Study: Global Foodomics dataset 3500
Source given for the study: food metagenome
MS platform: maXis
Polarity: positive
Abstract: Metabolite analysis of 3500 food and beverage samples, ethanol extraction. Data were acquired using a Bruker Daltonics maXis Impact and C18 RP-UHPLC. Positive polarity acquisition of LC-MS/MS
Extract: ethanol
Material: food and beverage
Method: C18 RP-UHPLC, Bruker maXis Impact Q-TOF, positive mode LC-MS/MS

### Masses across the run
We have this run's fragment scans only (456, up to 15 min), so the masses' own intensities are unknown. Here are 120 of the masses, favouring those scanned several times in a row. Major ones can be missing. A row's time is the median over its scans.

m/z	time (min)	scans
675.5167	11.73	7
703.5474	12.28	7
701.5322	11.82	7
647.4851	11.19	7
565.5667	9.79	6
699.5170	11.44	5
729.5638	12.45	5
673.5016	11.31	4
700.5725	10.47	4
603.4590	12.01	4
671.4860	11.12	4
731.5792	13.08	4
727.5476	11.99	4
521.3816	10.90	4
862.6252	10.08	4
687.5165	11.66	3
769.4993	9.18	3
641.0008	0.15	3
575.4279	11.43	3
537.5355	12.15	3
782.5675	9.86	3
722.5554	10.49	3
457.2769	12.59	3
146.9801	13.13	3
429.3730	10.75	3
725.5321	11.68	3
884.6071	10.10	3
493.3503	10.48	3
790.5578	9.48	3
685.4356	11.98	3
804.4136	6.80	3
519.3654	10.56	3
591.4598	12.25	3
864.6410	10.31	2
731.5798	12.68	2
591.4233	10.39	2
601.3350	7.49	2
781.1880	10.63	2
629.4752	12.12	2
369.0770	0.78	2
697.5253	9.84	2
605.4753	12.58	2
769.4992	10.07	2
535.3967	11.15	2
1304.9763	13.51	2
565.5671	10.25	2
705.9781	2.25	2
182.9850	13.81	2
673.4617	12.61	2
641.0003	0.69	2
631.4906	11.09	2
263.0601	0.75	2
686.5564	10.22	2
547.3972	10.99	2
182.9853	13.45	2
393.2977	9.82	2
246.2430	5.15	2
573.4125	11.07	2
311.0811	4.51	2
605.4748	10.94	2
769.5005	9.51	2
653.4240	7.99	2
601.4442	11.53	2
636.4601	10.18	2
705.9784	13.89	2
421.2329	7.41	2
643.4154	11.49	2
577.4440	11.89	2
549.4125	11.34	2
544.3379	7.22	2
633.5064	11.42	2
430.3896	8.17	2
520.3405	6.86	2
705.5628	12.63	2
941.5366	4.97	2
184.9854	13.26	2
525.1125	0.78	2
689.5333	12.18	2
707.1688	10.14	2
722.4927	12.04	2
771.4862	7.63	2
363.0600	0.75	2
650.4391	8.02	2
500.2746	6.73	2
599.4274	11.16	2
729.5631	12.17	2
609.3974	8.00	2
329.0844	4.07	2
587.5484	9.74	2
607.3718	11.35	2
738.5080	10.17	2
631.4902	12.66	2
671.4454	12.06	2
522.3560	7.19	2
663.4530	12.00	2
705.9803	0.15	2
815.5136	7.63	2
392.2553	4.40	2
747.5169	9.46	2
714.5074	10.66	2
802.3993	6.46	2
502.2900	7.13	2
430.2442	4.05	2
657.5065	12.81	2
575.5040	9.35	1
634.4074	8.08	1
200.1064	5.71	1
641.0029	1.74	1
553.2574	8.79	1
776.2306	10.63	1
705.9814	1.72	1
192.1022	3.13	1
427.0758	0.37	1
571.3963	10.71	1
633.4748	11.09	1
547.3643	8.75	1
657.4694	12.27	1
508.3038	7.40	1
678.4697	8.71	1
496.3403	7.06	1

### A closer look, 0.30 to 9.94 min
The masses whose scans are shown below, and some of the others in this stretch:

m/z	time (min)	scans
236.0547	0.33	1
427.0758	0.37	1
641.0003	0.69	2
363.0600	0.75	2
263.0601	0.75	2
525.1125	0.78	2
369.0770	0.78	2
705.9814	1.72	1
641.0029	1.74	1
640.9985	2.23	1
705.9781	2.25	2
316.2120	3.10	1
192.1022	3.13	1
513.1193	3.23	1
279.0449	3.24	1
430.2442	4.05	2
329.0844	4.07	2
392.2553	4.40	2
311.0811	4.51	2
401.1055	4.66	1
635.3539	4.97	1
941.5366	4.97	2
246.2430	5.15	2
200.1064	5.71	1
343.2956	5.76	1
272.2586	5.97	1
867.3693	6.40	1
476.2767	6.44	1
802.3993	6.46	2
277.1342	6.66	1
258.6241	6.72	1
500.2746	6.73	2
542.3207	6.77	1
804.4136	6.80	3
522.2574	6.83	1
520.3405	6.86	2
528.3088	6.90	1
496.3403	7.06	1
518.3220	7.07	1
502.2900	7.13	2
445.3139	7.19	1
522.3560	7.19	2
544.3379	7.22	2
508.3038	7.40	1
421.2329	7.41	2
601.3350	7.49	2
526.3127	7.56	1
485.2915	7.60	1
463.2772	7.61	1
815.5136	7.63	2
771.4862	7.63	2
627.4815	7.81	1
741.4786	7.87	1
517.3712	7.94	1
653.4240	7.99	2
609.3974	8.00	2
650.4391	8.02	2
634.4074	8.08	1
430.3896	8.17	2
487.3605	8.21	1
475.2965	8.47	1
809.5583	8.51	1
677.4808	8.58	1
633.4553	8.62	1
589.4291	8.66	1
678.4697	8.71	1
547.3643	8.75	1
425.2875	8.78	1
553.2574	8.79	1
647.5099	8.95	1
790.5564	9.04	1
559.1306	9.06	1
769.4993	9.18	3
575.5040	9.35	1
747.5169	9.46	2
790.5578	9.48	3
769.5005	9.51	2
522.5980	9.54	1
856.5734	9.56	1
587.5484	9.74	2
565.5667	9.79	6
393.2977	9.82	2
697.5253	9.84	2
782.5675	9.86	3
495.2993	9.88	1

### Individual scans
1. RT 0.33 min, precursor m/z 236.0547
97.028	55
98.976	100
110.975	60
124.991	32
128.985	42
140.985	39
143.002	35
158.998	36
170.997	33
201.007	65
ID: Low-mass fragments fit 97.028 C5H5O2+. Formula: undetermined. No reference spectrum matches.

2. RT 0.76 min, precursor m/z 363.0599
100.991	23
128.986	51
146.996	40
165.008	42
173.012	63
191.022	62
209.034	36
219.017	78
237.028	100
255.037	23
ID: Likely metal adduct ion. Confidence 0.80.

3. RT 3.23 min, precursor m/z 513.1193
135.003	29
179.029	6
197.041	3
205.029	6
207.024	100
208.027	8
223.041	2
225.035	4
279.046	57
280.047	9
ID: Formula: undetermined. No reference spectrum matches.

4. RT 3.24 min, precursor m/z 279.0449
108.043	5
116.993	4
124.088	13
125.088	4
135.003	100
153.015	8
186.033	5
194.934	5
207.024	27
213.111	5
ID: Candidate ion formulas, none certain: C10H16O5PS+, score 0.09. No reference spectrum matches.

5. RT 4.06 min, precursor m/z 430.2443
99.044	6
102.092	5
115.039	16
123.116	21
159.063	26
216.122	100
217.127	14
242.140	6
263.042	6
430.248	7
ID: Low-mass fragments fit 115.039 C5H7O3+, 99.044 C5H7O2+. Formula: undetermined. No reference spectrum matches.

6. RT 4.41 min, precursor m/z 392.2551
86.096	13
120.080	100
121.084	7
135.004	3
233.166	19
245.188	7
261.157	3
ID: [M+H]+ of C21H33N3O4; a weak lead is Phe-Leu-Ile, CCC(C)C(NC(=O)C(CC(C)C)NC(=O)C(N)Cc1ccccc1)C(=O)O or something close to it. Confidence 0.53. Class: Polypeptides.
Assigned peaks:
  m/z 233.166 C14H21N2O+
  m/z 120.080 C8H10N+
  m/z 86.096 C5H12N+

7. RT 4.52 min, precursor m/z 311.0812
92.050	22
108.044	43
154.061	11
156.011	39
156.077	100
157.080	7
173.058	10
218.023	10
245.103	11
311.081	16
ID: [M+H]+ of C12H14N4O4S, probably Sulfadimethoxine, COc1cc(NS(=O)(=O)c2ccc(N)cc2)nc(OC)n1. Confidence 0.79. Class: Benzene and substituted derivatives.
Assigned peaks:
  m/z 311.081 C12H15N4O4S+ precursor
  m/z 245.103 C12H13N4O2+
  m/z 218.023 C6H8N3O4S+ (*S(=O)(=O)Nc1cc(OC)nc(OC)n1)
  m/z 173.058 C9H7N3O+•
  m/z 156.077 C6H10N3O2+ (*Nc1cc(OC)nc(OC)n1)
  m/z 156.011 C6H6NO2S+ (*S(=O)(=O)c1ccc(N)cc1)
  m/z 154.061 C6H8N3O2+ (*Nc1cc(OC)nc(OC)n1)
  m/z 108.044 C6H6NO+
  m/z 92.050 C6H6N+ (*c1ccc(N)cc1)
Candidates for C12H14N4O4S [M+H]+, with the chance of each:
  Sulfadimethoxine, COc1cc(NS(=O)(=O)c2ccc(N)cc2)nc(OC)n1 (79%)
  sulphamoprine, COc1cc(OC)nc(NS(=O)(=O)c2ccc(N)cc2)n1 (9%)
  Sulfadoxine, COc1ncnc(NS(=O)(=O)c2ccc(N)cc2)c1OC (5%)
  something else (7%)

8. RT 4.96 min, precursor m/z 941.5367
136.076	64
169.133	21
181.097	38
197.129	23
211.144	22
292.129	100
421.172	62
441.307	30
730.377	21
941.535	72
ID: Low-mass fragments fit 136.076 C8H10NO+. Possible markers: 136.076 (tyrosine immonium). Formula: undetermined. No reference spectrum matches.

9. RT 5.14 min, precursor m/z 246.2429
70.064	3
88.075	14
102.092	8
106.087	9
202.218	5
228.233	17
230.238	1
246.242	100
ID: The ion is C14H32NO2+.

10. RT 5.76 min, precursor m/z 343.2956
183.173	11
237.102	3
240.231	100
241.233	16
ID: The ion is C19H39N2O3+.

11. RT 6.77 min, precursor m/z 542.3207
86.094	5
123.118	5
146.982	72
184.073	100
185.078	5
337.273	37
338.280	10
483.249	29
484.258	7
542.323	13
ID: Best ion formula, uncertain: C26H50NNaO7P+. Confidence 0.87. Class: Glycerophospholipids.
Assigned peaks:
  m/z 542.323 C26H50NNaO7P+ precursor
  m/z 483.249 C23H41NaO7P+
  m/z 337.273 C21H37O3+
  m/z 146.982 C2H5NaO4P+
  m/z 123.118 C9H15+

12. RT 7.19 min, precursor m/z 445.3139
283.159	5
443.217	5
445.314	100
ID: Best ion formula, uncertain: C22H46NaO7+. Another ion of the same compound would help confirm this.

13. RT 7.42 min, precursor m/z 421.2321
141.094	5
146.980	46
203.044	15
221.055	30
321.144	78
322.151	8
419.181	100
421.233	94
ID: Ion C18H39NaO7P+, likely [M+Na]+ of C18H39O7P; structure open.

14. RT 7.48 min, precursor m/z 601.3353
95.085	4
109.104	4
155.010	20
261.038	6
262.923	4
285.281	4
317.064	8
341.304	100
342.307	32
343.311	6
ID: Likely the lipid LPI 18:0 (C27H53O12P, [M+H]+). Confidence 0.77.
Assigned peaks:
  m/z 341.304 C21H41O3+
  m/z 317.064 C9H18O10P+
  m/z 261.038 C13H9O6+
  m/z 155.010 C3H8O5P+
  m/z 95.085 C7H11+

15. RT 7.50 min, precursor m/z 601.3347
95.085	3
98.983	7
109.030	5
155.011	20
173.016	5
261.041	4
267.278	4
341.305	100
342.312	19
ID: Likely the lipid LPI 18:0 (C27H53O12P, [M+H]+). Confidence 0.77.
Assigned peaks:
  m/z 341.305 C21H41O3+
  m/z 155.011 C3H8O5P+
  m/z 98.983 H4O4P+

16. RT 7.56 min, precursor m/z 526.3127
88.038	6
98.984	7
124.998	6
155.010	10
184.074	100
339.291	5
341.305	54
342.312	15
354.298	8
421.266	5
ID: A weak lead: LPS 18:0, C24H48NO9P, [M+H]+. Confidence 0.57.
Assigned peaks:
  m/z 341.305 C21H41O3+
  m/z 184.074 C5H15NO4P+
  m/z 155.010 C3H8O5P+
  m/z 98.984 H4O4P+

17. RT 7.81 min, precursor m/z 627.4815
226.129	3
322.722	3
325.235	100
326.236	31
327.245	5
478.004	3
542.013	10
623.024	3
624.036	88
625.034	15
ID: Best ion formula, uncertain: C34H68NaO8+. A better scan would help confirm this. Some main peaks are unassigned, so the spectrum may be mixed.

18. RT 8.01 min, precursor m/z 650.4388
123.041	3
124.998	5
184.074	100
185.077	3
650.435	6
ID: A weak lead: PC 25:1;O, C33H64NO9P, [M+H]+. Confidence 0.54.
Assigned peaks:
  m/z 650.435 C33H65NO9P+ precursor
  m/z 184.074 C5H15NO4P+

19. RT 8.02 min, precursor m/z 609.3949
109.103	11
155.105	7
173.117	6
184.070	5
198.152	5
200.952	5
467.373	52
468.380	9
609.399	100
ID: Best ion formula, uncertain: C30H59NO9P+. The selected precursor is its M+1 isotope peak. Confidence 0.73.

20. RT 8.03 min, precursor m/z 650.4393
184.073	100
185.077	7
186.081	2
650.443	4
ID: Likely the lipid PC 25:1;O (C33H64NO9P, [M+H]+). Confidence 0.82.
Assigned peaks:
  m/z 650.443 C33H65NO9P+ precursor
  m/z 184.073 C5H15NO4P+

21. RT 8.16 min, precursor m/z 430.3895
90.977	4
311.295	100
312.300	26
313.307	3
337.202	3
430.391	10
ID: [M]+ of C25H52NO4; a weak lead is bis(2-hydroxyethyl)-methyl-(2-octadecanoyloxyethyl)azanium, CCCCCCCCCCCCCCCCCC(=O)OCC[N+](C)(CCO)CCO or something close to it. Confidence 0.62.
Assigned peaks:
  m/z 430.391 C25H52NO4+ precursor
  m/z 311.295 C20H39O2+

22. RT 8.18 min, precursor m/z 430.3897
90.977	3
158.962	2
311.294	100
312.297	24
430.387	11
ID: [M]+ of C25H52NO4; a weak lead is bis(2-hydroxyethyl)-methyl-(2-octadecanoyloxyethyl)azanium, CCCCCCCCCCCCCCCCCC(=O)OCC[N+](C)(CCO)CCO or something close to it. Confidence 0.62.
Assigned peaks:
  m/z 430.387 C25H52NO4+ precursor
  m/z 311.294 C20H39O2+

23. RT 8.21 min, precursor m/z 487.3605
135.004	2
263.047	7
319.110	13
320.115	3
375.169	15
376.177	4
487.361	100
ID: The ion is C25H52NaO7+. Another ion of the same compound would help confirm this.

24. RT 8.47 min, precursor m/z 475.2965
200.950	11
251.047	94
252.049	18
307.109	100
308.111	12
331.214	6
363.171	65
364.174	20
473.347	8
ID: Ion C28H44O4P+, likely [M+H]+ of C28H43O4P; structure open. Confidence 0.89. Class: Organic phosphoric acids and derivatives.
Assigned peaks:
  m/z 363.171 C20H28O4P+
  m/z 307.109 C16H20O4P+
  m/z 251.047 C12H12O4P+

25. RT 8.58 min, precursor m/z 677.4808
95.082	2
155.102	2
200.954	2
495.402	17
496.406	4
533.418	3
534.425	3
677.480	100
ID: Best ion formula, uncertain: C34H70NaO11+. Another ion of the same compound would help confirm this. Confidence 0.57.
Assigned peaks:
  m/z 677.480 C34H70NaO11+ precursor
  m/z 495.402 C28H56NaO5+

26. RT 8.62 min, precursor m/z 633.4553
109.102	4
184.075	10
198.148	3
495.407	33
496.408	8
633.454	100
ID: Best ion formula, uncertain: C32H66NaO10+. Another ion of the same compound would help confirm this.

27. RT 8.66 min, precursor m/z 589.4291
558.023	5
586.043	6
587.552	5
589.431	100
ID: Best ion formula, uncertain: C30H62NaO9+. Another ion of the same compound would help confirm this.

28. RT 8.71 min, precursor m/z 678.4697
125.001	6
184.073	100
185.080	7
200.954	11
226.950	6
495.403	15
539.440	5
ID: Ion C35H69NO9P+, likely [M+H]+ of C35H68NO9P; structure open. Confidence 0.77. Class: Glycerophospholipids.
Assigned peaks:
  m/z 185.080 C9H13O4+
  m/z 184.073 C5H15NO4P+

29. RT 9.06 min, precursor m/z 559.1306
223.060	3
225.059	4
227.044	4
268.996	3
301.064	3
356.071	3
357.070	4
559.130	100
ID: Likely siloxane background ion. A better scan would help confirm this. Confidence 0.84.

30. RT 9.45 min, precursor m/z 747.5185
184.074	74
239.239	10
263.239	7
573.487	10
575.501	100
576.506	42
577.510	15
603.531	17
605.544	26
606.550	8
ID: Formula: undetermined. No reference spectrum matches.

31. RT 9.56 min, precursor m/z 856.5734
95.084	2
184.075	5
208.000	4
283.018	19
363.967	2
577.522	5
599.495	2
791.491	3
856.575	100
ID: Likely the lipid Hex2Cer 32:1;O2 (C44H83NO13, [M+Na]+). Another ion of the same compound would help confirm this. Confidence 0.87.
Assigned peaks:
  m/z 856.575 C44H83NNaO13+ precursor
  m/z 283.018 C7H9NO11+•

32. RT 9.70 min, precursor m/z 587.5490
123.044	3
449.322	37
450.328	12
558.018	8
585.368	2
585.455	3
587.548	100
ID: The ion is C36H72N2NaO2+. Another ion of the same compound would help confirm this.

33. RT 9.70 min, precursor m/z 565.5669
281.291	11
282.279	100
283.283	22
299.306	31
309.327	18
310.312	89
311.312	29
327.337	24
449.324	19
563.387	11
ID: Best ion formula, uncertain: C36H73N2O2+. The call may need more than this one scan.

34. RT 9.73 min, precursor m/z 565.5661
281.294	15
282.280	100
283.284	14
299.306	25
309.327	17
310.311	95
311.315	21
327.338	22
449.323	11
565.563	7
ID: [M+H]+ of C36H72N2O2; a weak lead is N-[2-(hexadecanoylamino)ethyl]octadecanamide, CCCCCCCCCCCCCCCCCC(=O)NCCNC(=O)CCCCCCCCCCCCCCC or something close to it. Confidence 0.52. Class: Fatty Acyls.
Assigned peaks:
  m/z 565.563 C36H73N2O2+ precursor
  m/z 327.338 C20H43N2O+
  m/z 310.311 C20H40NO+
  m/z 309.327 C20H41N2+
  m/z 299.306 C18H39N2O+
  m/z 282.280 C18H36NO+
  m/z 281.294 C18H37N2+
Candidates for C36H72N2O2 [M+H]+, with the chance of each:
  N-[2-(hexadecanoylamino)ethyl]octadecanamide, CCCCCCCCCCCCCCCCCC(=O)NCCNC(=O)CCCCCCCCCCCCCCC (42%)
  something else (58%)

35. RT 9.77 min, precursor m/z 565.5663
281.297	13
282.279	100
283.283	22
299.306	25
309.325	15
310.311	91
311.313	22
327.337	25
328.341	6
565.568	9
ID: [M+H]+ of C36H72N2O2; a weak lead is N-[2-(hexadecanoylamino)ethyl]octadecanamide, CCCCCCCCCCCCCCCCCC(=O)NCCNC(=O)CCCCCCCCCCCCCCC or something close to it. Confidence 0.52. Class: Fatty Acyls.
Assigned peaks:
  m/z 565.568 C36H73N2O2+ precursor
  m/z 327.337 C20H43N2O+
  m/z 310.311 C20H40NO+
  m/z 309.325 C20H41N2+
  m/z 299.306 C18H39N2O+
  m/z 282.279 C18H36NO+
Candidates for C36H72N2O2 [M+H]+, with the chance of each:
  N-[2-(hexadecanoylamino)ethyl]octadecanamide, CCCCCCCCCCCCCCCCCC(=O)NCCNC(=O)CCCCCCCCCCCCCCC (43%)
  something else (57%)

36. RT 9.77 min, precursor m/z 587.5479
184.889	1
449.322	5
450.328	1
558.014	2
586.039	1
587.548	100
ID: Comes out with scan 34, and the two masses fit one molecule, C36H72N2O2, as [M+H]+ there and [M+Na]+ here. So this ion is probably C36H72N2NaO2+.

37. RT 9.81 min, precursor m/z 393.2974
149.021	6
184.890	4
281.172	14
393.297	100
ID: Ion C22H42NaO4+, likely [M+Na]+ of C22H42O4; structure open. Confidence 0.77.
Assigned peaks:
  m/z 393.297 C22H42NaO4+ precursor
  m/z 281.172 C14H26NaO4+
Candidates for C22H42O4 [M+Na]+, with the chance of each:
  Di(2-ethylhexyl) adipate, CCCCC(CC)COC(=O)CCCCC(=O)OCC(CC)CCCC (44%)
  Dioctyl adipate, CCCCCCCCOC(=O)CCCCC(=O)OCCCCCCCC (19%)
  something else (37%)

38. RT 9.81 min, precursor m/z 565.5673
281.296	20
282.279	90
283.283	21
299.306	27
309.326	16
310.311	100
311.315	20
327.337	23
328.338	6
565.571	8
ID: [M+H]+ of C36H72N2O2; a weak lead is N-[2-(hexadecanoylamino)ethyl]octadecanamide, CCCCCCCCCCCCCCCCCC(=O)NCCNC(=O)CCCCCCCCCCCCCCC or something close to it. Confidence 0.52. Class: Fatty Acyls.
Assigned peaks:
  m/z 565.571 C36H73N2O2+ precursor
  m/z 327.337 C20H43N2O+
  m/z 310.311 C20H40NO+
  m/z 309.326 C20H41N2+
  m/z 299.306 C18H39N2O+
  m/z 282.279 C18H36NO+
  m/z 281.296 C18H37N2+
Candidates for C36H72N2O2 [M+H]+, with the chance of each:
  N-[2-(hexadecanoylamino)ethyl]octadecanamide, CCCCCCCCCCCCCCCCCC(=O)NCCNC(=O)CCCCCCCCCCCCCCC (43%)
  something else (57%)

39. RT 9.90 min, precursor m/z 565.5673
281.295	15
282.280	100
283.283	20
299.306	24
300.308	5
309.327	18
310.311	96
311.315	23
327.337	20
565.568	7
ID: [M+H]+ of C36H72N2O2; a weak lead is N-[2-(hexadecanoylamino)ethyl]octadecanamide, CCCCCCCCCCCCCCCCCC(=O)NCCNC(=O)CCCCCCCCCCCCCCC or something close to it. Confidence 0.52. Class: Fatty Acyls.
Assigned peaks:
  m/z 565.568 C36H73N2O2+ precursor
  m/z 327.337 C20H43N2O+
  m/z 310.311 C20H40NO+
  m/z 309.327 C20H41N2+
  m/z 299.306 C18H39N2O+
  m/z 282.280 C18H36NO+
  m/z 281.295 C18H37N2+
Candidates for C36H72N2O2 [M+H]+, with the chance of each:
  N-[2-(hexadecanoylamino)ethyl]octadecanamide, CCCCCCCCCCCCCCCCCC(=O)NCCNC(=O)CCCCCCCCCCCCCCC (43%)
  something else (57%)

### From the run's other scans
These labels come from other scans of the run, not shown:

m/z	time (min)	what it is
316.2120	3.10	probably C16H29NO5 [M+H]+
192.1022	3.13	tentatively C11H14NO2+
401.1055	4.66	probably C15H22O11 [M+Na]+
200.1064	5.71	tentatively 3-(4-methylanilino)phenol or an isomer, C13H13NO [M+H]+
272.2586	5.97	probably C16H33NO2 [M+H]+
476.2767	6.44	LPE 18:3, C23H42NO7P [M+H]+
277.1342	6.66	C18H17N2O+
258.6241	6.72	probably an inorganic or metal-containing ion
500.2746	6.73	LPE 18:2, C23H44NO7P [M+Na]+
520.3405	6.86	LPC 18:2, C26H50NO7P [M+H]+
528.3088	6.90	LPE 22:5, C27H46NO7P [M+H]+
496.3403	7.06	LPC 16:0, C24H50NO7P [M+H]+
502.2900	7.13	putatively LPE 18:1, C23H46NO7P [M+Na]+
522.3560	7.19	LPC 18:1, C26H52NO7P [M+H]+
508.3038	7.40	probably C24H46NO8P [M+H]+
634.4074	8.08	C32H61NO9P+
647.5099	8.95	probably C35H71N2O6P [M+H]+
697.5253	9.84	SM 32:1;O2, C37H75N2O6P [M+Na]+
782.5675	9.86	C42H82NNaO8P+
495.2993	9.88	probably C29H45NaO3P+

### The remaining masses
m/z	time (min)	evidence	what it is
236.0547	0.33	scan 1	unknown
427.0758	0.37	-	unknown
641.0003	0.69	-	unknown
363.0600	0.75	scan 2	probably a metal adduct ion
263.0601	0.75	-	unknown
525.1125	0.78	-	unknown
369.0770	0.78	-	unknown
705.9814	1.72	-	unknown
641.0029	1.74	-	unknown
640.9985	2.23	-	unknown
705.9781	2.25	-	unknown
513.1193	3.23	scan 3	unknown
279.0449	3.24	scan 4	unknown
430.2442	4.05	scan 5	unknown
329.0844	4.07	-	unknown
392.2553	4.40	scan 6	tentatively Phe-Leu-Ile or an isomer, C21H33N3O4 [M+H]+
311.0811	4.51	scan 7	likely Sulfadimethoxine, C12H14N4O4S [M+H]+, often an added standard
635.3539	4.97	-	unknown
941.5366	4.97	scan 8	unknown
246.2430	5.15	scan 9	probably C14H32NO2+
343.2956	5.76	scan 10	probably C19H39N2O3+
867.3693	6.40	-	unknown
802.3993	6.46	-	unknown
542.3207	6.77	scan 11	tentatively C26H50NNaO7P+
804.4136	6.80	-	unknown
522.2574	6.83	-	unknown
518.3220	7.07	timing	probably [M+Na]+ of the molecule that gives 496.3403 (LPC 16:0)
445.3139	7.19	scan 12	tentatively C22H46NaO7+
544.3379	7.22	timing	probably [M+Na]+ of the molecule that gives 522.3560 (LPC 18:1)
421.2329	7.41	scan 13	probably C18H39O7P [M+Na]+
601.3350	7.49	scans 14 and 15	likely LPI 18:0, C27H53O12P [M+H]+
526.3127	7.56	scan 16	tentatively LPS 18:0, C24H48NO9P [M+H]+
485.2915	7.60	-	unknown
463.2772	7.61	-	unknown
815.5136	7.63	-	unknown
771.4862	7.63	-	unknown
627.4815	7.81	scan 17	tentatively C34H68NaO8+ (the spectrum may be mixed)
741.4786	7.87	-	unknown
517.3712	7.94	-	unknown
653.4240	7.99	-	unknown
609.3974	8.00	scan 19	perhaps an isotope peak of C30H59NO9P+
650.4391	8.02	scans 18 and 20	likely PC 25:1;O, C33H64NO9P [M+H]+
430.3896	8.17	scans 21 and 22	tentatively bis(2-hydroxyethyl)-methyl-(2-octadecanoyloxyethyl)azanium or an isomer, C25H52NO4 [M]+, usually a lab contaminant
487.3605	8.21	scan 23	probably C25H52NaO7+
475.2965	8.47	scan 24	probably C28H43O4P [M+H]+
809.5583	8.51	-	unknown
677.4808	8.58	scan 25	tentatively C34H70NaO11+, in a PEG-type series, so probably a contaminant
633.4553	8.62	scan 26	tentatively C32H66NaO10+, in a PEG-type series, so probably a contaminant
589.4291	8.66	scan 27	tentatively C30H62NaO9+, in a PEG-type series, so probably a contaminant
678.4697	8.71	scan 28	probably C35H68NO9P [M+H]+
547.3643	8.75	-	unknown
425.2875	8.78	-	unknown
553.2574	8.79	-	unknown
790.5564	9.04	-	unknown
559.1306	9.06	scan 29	probably a siloxane background ion
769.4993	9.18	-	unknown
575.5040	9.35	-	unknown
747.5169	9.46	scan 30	unknown
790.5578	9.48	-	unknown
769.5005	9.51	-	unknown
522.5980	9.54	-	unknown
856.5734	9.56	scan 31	likely Hex2Cer 32:1;O2, C44H83NO13 [M+Na]+
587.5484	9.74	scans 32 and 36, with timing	probably [M+Na]+ of the molecule that gives 565.5667 (tentatively N-[2-(hexadecanoylamino)ethyl]octadecanamide or an isomer), usually a lab contaminant
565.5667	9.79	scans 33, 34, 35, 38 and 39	tentatively N-[2-(hexadecanoylamino)ethyl]octadecanamide or an isomer, C36H72N2O2 [M+H]+, usually a lab contaminant
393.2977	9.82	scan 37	probably C22H42O4 [M+Na]+

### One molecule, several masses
- At 7.06 min, 2 masses probably come from one molecule, LPC 16:0 (C24H50NO7P): 496.3403 [M+H]+ and 518.3220 [M+Na]+.
- At 7.19 min, 2 masses probably come from one molecule, LPC 18:1 (C26H52NO7P): 522.3560 [M+H]+ and 544.3379 [M+Na]+.
- At 9.79 min, 2 masses probably come from one molecule, tentatively N-[2-(hexadecanoylamino)ethyl]octadecanamide or an isomer (C36H72N2O2), usually a lab contaminant: 565.5667 [M+H]+ and 587.5484 [M+Na]+.